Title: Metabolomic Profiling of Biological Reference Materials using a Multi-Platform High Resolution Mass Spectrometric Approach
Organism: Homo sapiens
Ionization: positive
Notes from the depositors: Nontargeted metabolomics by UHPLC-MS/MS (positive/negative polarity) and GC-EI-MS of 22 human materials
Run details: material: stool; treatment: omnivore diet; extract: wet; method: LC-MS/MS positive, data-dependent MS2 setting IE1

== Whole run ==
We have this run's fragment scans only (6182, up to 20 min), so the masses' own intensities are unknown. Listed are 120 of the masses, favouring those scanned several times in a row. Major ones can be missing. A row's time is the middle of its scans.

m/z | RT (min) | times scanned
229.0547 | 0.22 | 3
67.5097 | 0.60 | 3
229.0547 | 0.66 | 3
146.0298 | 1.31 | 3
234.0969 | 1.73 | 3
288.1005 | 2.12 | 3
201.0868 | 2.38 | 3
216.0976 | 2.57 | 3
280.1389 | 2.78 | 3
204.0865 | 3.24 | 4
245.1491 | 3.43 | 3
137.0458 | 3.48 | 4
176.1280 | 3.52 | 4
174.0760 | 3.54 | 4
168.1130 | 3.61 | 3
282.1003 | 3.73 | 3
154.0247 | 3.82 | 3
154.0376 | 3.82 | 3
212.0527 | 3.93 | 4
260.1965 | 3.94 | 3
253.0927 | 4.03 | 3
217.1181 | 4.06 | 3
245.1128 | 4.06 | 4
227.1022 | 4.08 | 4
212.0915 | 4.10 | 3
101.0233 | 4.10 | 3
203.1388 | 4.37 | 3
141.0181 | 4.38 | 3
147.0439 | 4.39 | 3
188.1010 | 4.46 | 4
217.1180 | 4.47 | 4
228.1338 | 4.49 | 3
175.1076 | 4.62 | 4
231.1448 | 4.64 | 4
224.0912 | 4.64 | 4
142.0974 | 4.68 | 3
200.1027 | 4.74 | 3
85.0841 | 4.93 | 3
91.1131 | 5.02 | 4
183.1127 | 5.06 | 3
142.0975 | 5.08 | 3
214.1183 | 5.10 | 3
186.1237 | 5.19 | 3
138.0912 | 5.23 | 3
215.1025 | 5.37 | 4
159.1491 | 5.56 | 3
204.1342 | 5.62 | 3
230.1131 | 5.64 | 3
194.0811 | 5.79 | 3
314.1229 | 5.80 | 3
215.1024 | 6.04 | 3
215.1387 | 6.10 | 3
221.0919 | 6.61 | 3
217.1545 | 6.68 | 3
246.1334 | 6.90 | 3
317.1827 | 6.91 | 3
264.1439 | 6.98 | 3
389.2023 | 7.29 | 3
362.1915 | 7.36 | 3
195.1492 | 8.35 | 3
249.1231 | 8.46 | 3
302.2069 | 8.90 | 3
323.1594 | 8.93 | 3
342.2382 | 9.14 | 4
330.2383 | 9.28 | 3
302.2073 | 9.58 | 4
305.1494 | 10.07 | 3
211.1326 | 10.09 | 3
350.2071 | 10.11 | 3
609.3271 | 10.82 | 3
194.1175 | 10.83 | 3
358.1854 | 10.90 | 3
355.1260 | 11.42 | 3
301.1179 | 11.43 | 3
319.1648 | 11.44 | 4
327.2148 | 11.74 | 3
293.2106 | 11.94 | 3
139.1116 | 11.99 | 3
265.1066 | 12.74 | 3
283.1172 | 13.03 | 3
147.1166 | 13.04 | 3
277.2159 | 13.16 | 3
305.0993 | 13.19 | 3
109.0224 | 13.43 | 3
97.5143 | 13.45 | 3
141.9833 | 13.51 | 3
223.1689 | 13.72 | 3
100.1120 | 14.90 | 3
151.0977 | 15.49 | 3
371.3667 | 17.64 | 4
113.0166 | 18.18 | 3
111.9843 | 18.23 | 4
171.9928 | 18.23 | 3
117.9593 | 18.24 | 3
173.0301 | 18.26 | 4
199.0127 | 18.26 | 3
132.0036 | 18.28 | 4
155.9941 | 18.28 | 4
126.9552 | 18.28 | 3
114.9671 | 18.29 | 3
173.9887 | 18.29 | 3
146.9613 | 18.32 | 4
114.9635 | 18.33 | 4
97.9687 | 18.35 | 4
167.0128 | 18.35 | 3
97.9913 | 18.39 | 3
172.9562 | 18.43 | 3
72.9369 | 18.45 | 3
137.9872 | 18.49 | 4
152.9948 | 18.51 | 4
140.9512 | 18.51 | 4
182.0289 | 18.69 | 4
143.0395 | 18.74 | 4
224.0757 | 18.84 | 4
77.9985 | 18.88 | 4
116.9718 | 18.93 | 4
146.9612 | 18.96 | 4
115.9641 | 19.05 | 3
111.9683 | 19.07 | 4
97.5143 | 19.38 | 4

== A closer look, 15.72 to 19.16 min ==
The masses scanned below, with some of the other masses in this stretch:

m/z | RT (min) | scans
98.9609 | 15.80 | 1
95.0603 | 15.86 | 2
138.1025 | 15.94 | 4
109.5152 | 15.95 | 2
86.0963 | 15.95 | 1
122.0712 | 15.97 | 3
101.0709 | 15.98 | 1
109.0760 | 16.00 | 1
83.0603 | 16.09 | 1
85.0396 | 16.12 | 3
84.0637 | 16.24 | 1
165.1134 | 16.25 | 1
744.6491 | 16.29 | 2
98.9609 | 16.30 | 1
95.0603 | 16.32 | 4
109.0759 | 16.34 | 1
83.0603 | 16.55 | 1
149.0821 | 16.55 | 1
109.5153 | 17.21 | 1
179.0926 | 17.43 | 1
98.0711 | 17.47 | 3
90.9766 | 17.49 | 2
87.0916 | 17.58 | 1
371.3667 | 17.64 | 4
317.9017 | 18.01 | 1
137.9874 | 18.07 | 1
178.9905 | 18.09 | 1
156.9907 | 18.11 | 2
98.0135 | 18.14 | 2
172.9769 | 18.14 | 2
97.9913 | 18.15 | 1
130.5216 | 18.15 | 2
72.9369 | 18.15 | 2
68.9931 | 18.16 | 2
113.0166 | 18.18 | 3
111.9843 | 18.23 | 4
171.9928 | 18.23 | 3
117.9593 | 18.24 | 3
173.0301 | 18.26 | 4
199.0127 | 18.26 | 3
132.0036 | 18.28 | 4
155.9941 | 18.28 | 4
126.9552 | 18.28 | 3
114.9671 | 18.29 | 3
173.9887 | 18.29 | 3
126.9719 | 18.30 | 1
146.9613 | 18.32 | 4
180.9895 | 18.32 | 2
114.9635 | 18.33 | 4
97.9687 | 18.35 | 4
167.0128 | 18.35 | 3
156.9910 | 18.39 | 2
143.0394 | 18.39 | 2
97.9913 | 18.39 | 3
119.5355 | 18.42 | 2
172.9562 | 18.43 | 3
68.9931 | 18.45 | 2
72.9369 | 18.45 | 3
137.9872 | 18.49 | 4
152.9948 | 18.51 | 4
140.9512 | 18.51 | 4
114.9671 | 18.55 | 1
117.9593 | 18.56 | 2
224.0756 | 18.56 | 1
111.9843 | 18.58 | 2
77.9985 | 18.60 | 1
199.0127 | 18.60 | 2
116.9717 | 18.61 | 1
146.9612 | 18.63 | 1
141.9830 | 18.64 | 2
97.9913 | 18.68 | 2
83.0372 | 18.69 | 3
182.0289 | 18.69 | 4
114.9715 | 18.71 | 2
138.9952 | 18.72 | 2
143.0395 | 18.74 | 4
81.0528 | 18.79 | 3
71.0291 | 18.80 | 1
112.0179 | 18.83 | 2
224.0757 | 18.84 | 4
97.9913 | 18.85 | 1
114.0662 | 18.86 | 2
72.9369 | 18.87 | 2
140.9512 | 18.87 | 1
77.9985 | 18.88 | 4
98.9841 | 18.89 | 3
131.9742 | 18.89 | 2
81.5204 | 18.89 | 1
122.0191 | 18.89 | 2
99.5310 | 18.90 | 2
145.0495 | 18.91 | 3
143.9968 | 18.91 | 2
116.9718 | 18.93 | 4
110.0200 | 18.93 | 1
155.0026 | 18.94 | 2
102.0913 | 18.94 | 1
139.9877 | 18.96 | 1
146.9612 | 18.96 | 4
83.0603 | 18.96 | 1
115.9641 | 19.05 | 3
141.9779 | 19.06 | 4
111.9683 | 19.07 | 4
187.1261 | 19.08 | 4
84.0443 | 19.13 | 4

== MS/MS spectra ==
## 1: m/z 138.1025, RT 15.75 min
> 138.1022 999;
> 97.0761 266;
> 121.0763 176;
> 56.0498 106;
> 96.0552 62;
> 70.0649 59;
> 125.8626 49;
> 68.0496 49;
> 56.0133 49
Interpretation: Assigned ions: 121.0763 C7H9N2+, 97.0761 C5H9N2+, 56.0498 C3H6N+. Composition C7H12N3+; not identified further.

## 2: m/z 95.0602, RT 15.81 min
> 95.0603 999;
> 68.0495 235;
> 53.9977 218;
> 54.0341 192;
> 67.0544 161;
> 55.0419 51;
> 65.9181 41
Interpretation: Composition C5H7N2+; not identified further.

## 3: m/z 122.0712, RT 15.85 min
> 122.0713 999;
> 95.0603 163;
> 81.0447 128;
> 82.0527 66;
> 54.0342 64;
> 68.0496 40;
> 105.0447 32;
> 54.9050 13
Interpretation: Composition C6H8N3+; not identified further.

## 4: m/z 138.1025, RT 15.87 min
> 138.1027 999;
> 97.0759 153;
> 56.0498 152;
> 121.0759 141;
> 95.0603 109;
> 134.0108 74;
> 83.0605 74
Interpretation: Peaks explained: 121.0759 C7H9N2+, 97.0759 C5H9N2+, 95.0603 C5H7N2+, 83.0605 C4H7N2+, 56.0498 C3H6N+. Composition C7H12N3+; not identified further.

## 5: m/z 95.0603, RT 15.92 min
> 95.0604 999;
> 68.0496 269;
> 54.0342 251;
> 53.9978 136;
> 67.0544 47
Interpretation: Assigned ions: 68.0496 C4H6N+, 54.0342 C3H4N+. Composition C5H7N2+; not identified further.

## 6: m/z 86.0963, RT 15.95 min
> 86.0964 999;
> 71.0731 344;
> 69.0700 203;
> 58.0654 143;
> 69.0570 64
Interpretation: Fragments: 69.0700 C5H9+, 58.0654 C3H8N+. Composition C5H12N+; not identified further.

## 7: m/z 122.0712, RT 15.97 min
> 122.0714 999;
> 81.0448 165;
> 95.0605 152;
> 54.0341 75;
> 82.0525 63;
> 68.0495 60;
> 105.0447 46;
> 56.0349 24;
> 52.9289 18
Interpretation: Peaks explained: 95.0605 C5H7N2+, 81.0448 C4H5N2+, 68.0495 C4H6N+, 54.0341 C3H4N+. Composition C6H8N3+; not identified further.

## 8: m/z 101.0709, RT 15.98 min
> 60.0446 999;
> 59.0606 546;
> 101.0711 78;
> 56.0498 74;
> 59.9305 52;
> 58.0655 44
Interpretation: Fragments: 60.0446 C2H6NO+, 59.0606 C2H7N2+, 56.0498 C3H6N+. Composition C4H9N2O+; not identified further.

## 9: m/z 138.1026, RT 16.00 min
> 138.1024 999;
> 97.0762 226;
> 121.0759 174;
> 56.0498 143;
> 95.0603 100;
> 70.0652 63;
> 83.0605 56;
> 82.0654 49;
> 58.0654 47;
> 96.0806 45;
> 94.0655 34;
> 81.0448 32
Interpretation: Peaks explained: 121.0759 C7H9N2+, 97.0762 C5H9N2+. Composition C7H12N3+; not identified further.

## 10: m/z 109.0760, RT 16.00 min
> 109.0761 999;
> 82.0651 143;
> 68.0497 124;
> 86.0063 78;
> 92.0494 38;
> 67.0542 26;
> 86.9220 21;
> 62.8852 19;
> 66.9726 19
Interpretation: Assigned product ions: 92.0494 C6H6N+, 82.0651 C5H8N+, 68.0497 C4H6N+. Composition C6H9N2+; not identified further. Likely class: Diazines.

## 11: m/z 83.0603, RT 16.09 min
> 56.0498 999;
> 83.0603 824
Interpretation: Ion C4H7N2+, likely [M+H]+ of C4H6N2; structure open.
Candidates for C4H6N2 [M+H]+, with the chance of each:
- Fomepizole, Cc1cn[nH]c1: 41%
- 1-Methylimidazole, Cn1ccnc1: 8%
- 4-methylimidazole, Cc1cnc[nH]1: 6%
- not listed: 45%

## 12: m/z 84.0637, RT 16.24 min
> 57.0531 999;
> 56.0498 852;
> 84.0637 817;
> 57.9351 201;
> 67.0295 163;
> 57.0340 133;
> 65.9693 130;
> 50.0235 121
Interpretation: Composition C4H7N2+; not identified further. The selected precursor is its M+1 isotope peak.

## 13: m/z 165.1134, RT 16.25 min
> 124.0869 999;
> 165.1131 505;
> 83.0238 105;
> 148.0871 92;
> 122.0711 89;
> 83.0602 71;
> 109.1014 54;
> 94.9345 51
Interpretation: Fragments: 148.0871 C8H10N3+, 124.0869 C6H10N3+, 122.0711 C6H8N3+. Composition C8H13N4+; not identified further.

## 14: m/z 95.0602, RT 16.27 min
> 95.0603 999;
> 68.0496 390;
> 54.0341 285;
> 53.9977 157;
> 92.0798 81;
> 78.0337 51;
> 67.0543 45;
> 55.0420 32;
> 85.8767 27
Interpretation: Composition C5H7N2+; not identified further.

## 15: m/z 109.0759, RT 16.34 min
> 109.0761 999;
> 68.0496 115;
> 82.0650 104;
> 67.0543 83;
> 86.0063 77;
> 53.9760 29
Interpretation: Fragment formulas: 82.0650 C5H8N+, 68.0496 C4H6N+. Composition C6H9N2+; not identified further.

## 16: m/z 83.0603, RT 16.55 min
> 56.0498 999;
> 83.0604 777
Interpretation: Ion C4H7N2+, likely [M+H]+ of C4H6N2; structure open. Likely class: Azoles.
Candidates for C4H6N2 [M+H]+, with the chance of each:
- Fomepizole, Cc1cn[nH]c1: 33%
- 4-methylimidazole, Cc1cnc[nH]1: 6%
- N-methylpyrazole, Cn1cccn1: 3%
- not listed: 58%

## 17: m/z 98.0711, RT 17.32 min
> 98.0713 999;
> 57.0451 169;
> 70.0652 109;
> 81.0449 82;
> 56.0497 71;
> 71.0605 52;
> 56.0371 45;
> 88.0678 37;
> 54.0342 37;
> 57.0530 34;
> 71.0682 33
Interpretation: Fragments: 81.0449 C4H5N2+, 71.0605 C3H7N2+, 57.0451 C2H5N2+, 56.0497 C3H6N+, 54.0342 C3H4N+. Composition C4H8N3+; not identified further.

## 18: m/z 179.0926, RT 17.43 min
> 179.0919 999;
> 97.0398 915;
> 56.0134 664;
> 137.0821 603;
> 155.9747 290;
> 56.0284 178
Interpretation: Assigned ions: 137.0821 C6H9N4+, 97.0398 C4H5N2O+, 56.0134 C2H2NO+. Ion C8H11N4O+, likely [M+H]+ of C8H10N4O; structure open.

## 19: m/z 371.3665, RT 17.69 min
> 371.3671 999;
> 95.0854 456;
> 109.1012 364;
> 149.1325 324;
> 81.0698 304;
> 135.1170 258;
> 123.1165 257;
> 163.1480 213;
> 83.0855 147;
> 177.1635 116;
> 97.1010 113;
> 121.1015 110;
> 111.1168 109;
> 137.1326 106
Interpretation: Assigned ions: 109.1012 C8H13+, 95.0854 C7H11+. Composition C27H47+; not identified further.

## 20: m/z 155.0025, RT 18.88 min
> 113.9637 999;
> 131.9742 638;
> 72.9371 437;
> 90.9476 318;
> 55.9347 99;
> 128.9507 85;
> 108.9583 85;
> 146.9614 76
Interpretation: Likely inorganic or metal-containing ion.

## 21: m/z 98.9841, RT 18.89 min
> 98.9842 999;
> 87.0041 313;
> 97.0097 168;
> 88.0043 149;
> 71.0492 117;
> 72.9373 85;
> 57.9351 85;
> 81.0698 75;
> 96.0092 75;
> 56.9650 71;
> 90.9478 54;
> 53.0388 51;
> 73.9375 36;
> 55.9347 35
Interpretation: No confident match or formula.

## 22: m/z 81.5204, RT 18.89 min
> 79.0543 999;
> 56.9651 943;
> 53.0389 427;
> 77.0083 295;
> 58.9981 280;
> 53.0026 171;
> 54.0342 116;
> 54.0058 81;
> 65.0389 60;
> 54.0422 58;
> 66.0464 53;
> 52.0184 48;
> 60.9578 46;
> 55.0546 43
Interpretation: Unknown.

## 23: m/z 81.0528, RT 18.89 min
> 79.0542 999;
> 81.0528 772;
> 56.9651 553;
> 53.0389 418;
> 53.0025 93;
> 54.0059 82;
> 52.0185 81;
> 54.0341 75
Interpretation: No annotation.

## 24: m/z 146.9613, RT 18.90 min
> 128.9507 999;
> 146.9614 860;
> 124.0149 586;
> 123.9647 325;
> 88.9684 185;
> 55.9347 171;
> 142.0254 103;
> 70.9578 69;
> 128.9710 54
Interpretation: Likely inorganic or metal-containing ion. This scan alone may not settle the call.

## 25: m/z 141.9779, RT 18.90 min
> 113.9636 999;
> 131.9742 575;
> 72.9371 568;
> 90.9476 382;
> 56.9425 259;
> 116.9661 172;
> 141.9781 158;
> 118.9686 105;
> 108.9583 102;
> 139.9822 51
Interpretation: Likely inorganic or metal-containing ion.

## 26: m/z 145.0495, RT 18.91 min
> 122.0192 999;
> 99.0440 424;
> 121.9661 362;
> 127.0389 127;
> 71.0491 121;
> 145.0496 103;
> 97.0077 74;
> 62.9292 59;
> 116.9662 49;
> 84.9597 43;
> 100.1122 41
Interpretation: Peaks explained: 127.0389 C6H7O3+, 99.0440 C5H7O2+, 71.0491 C4H7O+. Composition C6H9O4+; not identified further. Much of the strong signal is not assigned to this ion.

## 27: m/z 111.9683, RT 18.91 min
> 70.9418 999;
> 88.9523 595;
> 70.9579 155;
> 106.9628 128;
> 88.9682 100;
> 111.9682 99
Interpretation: Likely inorganic or metal-containing ion.

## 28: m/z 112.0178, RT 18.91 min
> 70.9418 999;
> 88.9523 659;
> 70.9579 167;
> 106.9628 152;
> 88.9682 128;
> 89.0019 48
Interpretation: Likely inorganic or metal-containing ion.

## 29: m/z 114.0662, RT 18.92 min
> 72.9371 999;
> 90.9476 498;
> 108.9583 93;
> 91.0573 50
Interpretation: Ion formula probably C4H8N3O+. This spectrum alone may not be enough to confirm it. Much of the strong signal is not assigned to this ion.

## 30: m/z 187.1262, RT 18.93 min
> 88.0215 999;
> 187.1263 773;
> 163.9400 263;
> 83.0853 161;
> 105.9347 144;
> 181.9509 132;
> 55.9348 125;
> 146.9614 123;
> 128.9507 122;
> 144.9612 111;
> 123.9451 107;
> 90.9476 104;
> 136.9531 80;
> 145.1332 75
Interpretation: Ion formula probably C9H19N2S+. This spectrum alone may not be enough to confirm it.

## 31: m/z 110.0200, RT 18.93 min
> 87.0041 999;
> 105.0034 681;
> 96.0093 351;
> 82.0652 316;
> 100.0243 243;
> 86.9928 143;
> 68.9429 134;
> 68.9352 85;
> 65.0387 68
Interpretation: Likely inorganic or metal-containing ion. This scan alone may not settle the call.

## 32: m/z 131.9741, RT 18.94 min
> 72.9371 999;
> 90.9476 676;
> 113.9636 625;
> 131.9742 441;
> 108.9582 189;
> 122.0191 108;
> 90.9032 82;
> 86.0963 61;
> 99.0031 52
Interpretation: Likely inorganic or metal-containing ion.

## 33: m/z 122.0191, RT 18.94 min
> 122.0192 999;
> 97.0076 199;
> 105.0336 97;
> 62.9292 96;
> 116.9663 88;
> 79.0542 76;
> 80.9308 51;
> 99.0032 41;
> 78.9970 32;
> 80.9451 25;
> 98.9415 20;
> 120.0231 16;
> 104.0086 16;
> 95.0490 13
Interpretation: Not annotated.

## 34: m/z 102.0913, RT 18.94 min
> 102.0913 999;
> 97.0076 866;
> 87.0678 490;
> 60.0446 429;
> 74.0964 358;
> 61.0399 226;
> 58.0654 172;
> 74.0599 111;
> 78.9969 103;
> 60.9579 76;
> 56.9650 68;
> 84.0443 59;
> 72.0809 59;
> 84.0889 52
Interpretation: Assigned product ions: 74.0964 C4H12N+, 60.0446 C2H6NO+, 58.0654 C3H8N+. Composition C5H12NO+; not identified further.

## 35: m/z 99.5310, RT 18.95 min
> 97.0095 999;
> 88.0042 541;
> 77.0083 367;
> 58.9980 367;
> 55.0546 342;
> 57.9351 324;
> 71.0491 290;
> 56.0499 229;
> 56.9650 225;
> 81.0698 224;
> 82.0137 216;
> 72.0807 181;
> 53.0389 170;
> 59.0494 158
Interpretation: No confident match or formula.

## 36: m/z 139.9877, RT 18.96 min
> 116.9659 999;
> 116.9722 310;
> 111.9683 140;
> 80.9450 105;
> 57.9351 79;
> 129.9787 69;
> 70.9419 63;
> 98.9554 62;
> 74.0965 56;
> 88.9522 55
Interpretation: Likely inorganic or metal-containing ion.

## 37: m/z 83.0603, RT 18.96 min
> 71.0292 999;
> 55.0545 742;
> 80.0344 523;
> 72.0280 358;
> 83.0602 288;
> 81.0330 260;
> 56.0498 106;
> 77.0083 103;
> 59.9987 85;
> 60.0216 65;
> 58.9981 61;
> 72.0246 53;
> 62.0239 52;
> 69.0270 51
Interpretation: Ion C4H7N2+, likely [M+H]+ of C4H6N2; structure open. Much of the strong signal is not assigned to this ion.

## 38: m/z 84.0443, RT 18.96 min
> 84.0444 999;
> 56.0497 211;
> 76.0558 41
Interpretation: Ion C4H6NO+, likely [M+H]+ of C4H5NO; structure open. This scan alone may not settle the call.
Candidates for C4H5NO [M+H]+, with the chance of each:
- 3-methylideneazetidin-2-one, C=C1CNC1=O: 5%
- allyl isocyanate, C=CCN=C=O: 4%
- 3-ethenylaziridin-2-one, C=CC1NC1=O: 3%
- not listed: 88%

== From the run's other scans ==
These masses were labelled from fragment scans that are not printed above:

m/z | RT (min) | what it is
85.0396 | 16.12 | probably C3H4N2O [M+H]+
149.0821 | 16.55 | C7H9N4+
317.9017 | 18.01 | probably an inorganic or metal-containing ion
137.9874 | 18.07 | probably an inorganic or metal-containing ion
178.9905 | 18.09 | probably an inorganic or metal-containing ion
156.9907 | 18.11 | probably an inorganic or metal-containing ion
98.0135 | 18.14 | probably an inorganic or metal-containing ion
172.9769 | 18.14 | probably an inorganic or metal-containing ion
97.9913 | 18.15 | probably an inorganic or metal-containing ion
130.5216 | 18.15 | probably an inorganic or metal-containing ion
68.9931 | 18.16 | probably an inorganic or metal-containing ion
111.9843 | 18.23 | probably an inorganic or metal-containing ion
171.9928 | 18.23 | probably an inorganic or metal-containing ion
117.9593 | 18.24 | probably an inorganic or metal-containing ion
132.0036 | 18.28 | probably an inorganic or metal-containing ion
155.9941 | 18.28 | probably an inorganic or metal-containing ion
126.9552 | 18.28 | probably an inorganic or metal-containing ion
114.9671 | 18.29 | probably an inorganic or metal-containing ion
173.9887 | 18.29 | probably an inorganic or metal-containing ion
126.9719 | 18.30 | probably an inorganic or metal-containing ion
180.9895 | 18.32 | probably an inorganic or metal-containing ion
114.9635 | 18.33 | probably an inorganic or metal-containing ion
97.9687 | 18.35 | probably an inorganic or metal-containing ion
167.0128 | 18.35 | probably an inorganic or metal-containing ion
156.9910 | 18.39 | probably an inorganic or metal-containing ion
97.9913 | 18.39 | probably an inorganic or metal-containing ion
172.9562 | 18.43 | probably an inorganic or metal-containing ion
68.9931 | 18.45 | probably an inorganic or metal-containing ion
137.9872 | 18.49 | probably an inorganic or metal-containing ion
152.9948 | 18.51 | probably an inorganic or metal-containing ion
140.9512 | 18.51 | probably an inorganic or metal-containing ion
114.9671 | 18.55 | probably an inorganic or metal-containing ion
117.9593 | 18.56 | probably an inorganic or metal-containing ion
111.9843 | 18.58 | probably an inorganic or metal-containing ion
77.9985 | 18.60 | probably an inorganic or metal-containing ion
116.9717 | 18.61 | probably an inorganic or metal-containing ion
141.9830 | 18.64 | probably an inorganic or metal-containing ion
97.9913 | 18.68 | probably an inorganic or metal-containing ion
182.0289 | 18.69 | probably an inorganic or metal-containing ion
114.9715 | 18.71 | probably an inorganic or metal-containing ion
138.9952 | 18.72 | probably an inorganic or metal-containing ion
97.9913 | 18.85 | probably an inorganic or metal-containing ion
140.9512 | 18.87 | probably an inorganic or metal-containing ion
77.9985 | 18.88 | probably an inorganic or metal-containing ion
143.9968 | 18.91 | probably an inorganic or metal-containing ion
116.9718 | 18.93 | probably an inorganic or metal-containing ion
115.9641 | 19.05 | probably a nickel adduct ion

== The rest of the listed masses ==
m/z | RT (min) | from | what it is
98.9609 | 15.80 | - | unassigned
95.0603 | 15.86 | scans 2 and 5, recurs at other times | C5H7N2+ (perhaps background, or a peak's tail)
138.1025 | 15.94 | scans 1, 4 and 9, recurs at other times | C7H12N3+ (perhaps background, or a peak's tail)
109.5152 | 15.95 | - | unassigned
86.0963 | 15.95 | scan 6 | C5H12N+
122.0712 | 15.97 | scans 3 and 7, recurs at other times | C6H8N3+ (perhaps background, or a peak's tail)
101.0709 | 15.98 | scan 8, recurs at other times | C4H9N2O+ (perhaps background, or a peak's tail)
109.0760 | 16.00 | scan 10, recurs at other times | C6H9N2+ (perhaps background, or a peak's tail)
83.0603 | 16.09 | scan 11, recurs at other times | probably C4H6N2 [M+H]+ (perhaps background, or a peak's tail)
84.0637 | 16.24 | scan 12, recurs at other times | perhaps an isotope peak of C4H7N2+ (perhaps background, or a peak's tail)
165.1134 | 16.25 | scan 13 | C8H13N4+
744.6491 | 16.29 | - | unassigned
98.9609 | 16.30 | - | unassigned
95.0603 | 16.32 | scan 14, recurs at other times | C5H7N2+ (perhaps background, or a peak's tail)
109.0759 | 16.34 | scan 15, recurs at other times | C6H9N2+ (perhaps background, or a peak's tail)
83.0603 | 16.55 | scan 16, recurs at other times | probably C4H6N2 [M+H]+ (perhaps background, or a peak's tail)
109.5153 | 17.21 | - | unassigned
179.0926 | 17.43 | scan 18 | probably C8H10N4O [M+H]+
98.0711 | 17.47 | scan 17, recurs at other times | C4H8N3+ (perhaps background, or a peak's tail)
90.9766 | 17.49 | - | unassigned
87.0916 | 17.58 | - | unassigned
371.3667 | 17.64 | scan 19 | C27H47+
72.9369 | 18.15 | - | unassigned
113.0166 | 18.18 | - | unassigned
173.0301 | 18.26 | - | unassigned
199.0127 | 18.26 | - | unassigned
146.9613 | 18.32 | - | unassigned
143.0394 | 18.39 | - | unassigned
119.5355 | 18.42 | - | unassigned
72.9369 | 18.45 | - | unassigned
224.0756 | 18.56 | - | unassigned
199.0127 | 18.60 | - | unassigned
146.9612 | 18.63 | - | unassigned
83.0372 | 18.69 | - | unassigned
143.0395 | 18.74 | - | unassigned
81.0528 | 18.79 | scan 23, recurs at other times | unassigned (perhaps background, or a peak's tail)
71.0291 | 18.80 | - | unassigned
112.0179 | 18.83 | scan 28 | probably an inorganic or metal-containing ion
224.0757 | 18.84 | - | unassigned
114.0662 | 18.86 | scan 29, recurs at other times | tentatively C4H8N3O+ (the spectrum may be mixed) (perhaps background, or a peak's tail)
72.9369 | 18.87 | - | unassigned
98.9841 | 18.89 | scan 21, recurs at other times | unassigned (perhaps background, or a peak's tail)
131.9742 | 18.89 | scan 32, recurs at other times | probably an inorganic or metal-containing ion (perhaps background, or a peak's tail)
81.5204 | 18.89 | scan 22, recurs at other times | unassigned (perhaps background, or a peak's tail)
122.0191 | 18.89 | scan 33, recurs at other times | unassigned (perhaps background, or a peak's tail)
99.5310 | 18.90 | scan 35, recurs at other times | unassigned (perhaps background, or a peak's tail)
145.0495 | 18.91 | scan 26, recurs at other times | probably C6H9O4+ (the spectrum may be mixed) (perhaps background, or a peak's tail)
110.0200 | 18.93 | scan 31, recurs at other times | probably an inorganic or metal-containing ion (perhaps background, or a peak's tail)
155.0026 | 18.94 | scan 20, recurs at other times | probably an inorganic or metal-containing ion (perhaps background, or a peak's tail)
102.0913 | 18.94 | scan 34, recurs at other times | C5H12NO+ (perhaps background, or a peak's tail)
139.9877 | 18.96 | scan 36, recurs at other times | probably an inorganic or metal-containing ion (perhaps background, or a peak's tail)
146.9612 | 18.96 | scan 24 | probably an inorganic or metal-containing ion
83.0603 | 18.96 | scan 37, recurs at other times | probably C4H6N2 [M+H]+ (the spectrum may be mixed) (perhaps background, or a peak's tail)
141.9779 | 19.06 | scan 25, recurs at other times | probably an inorganic or metal-containing ion (perhaps background, or a peak's tail)
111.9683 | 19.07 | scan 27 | probably an inorganic or metal-containing ion
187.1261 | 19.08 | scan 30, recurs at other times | tentatively C9H19N2S+ (perhaps background, or a peak's tail)
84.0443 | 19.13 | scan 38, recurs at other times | probably C4H5NO [M+H]+ (perhaps background, or a peak's tail)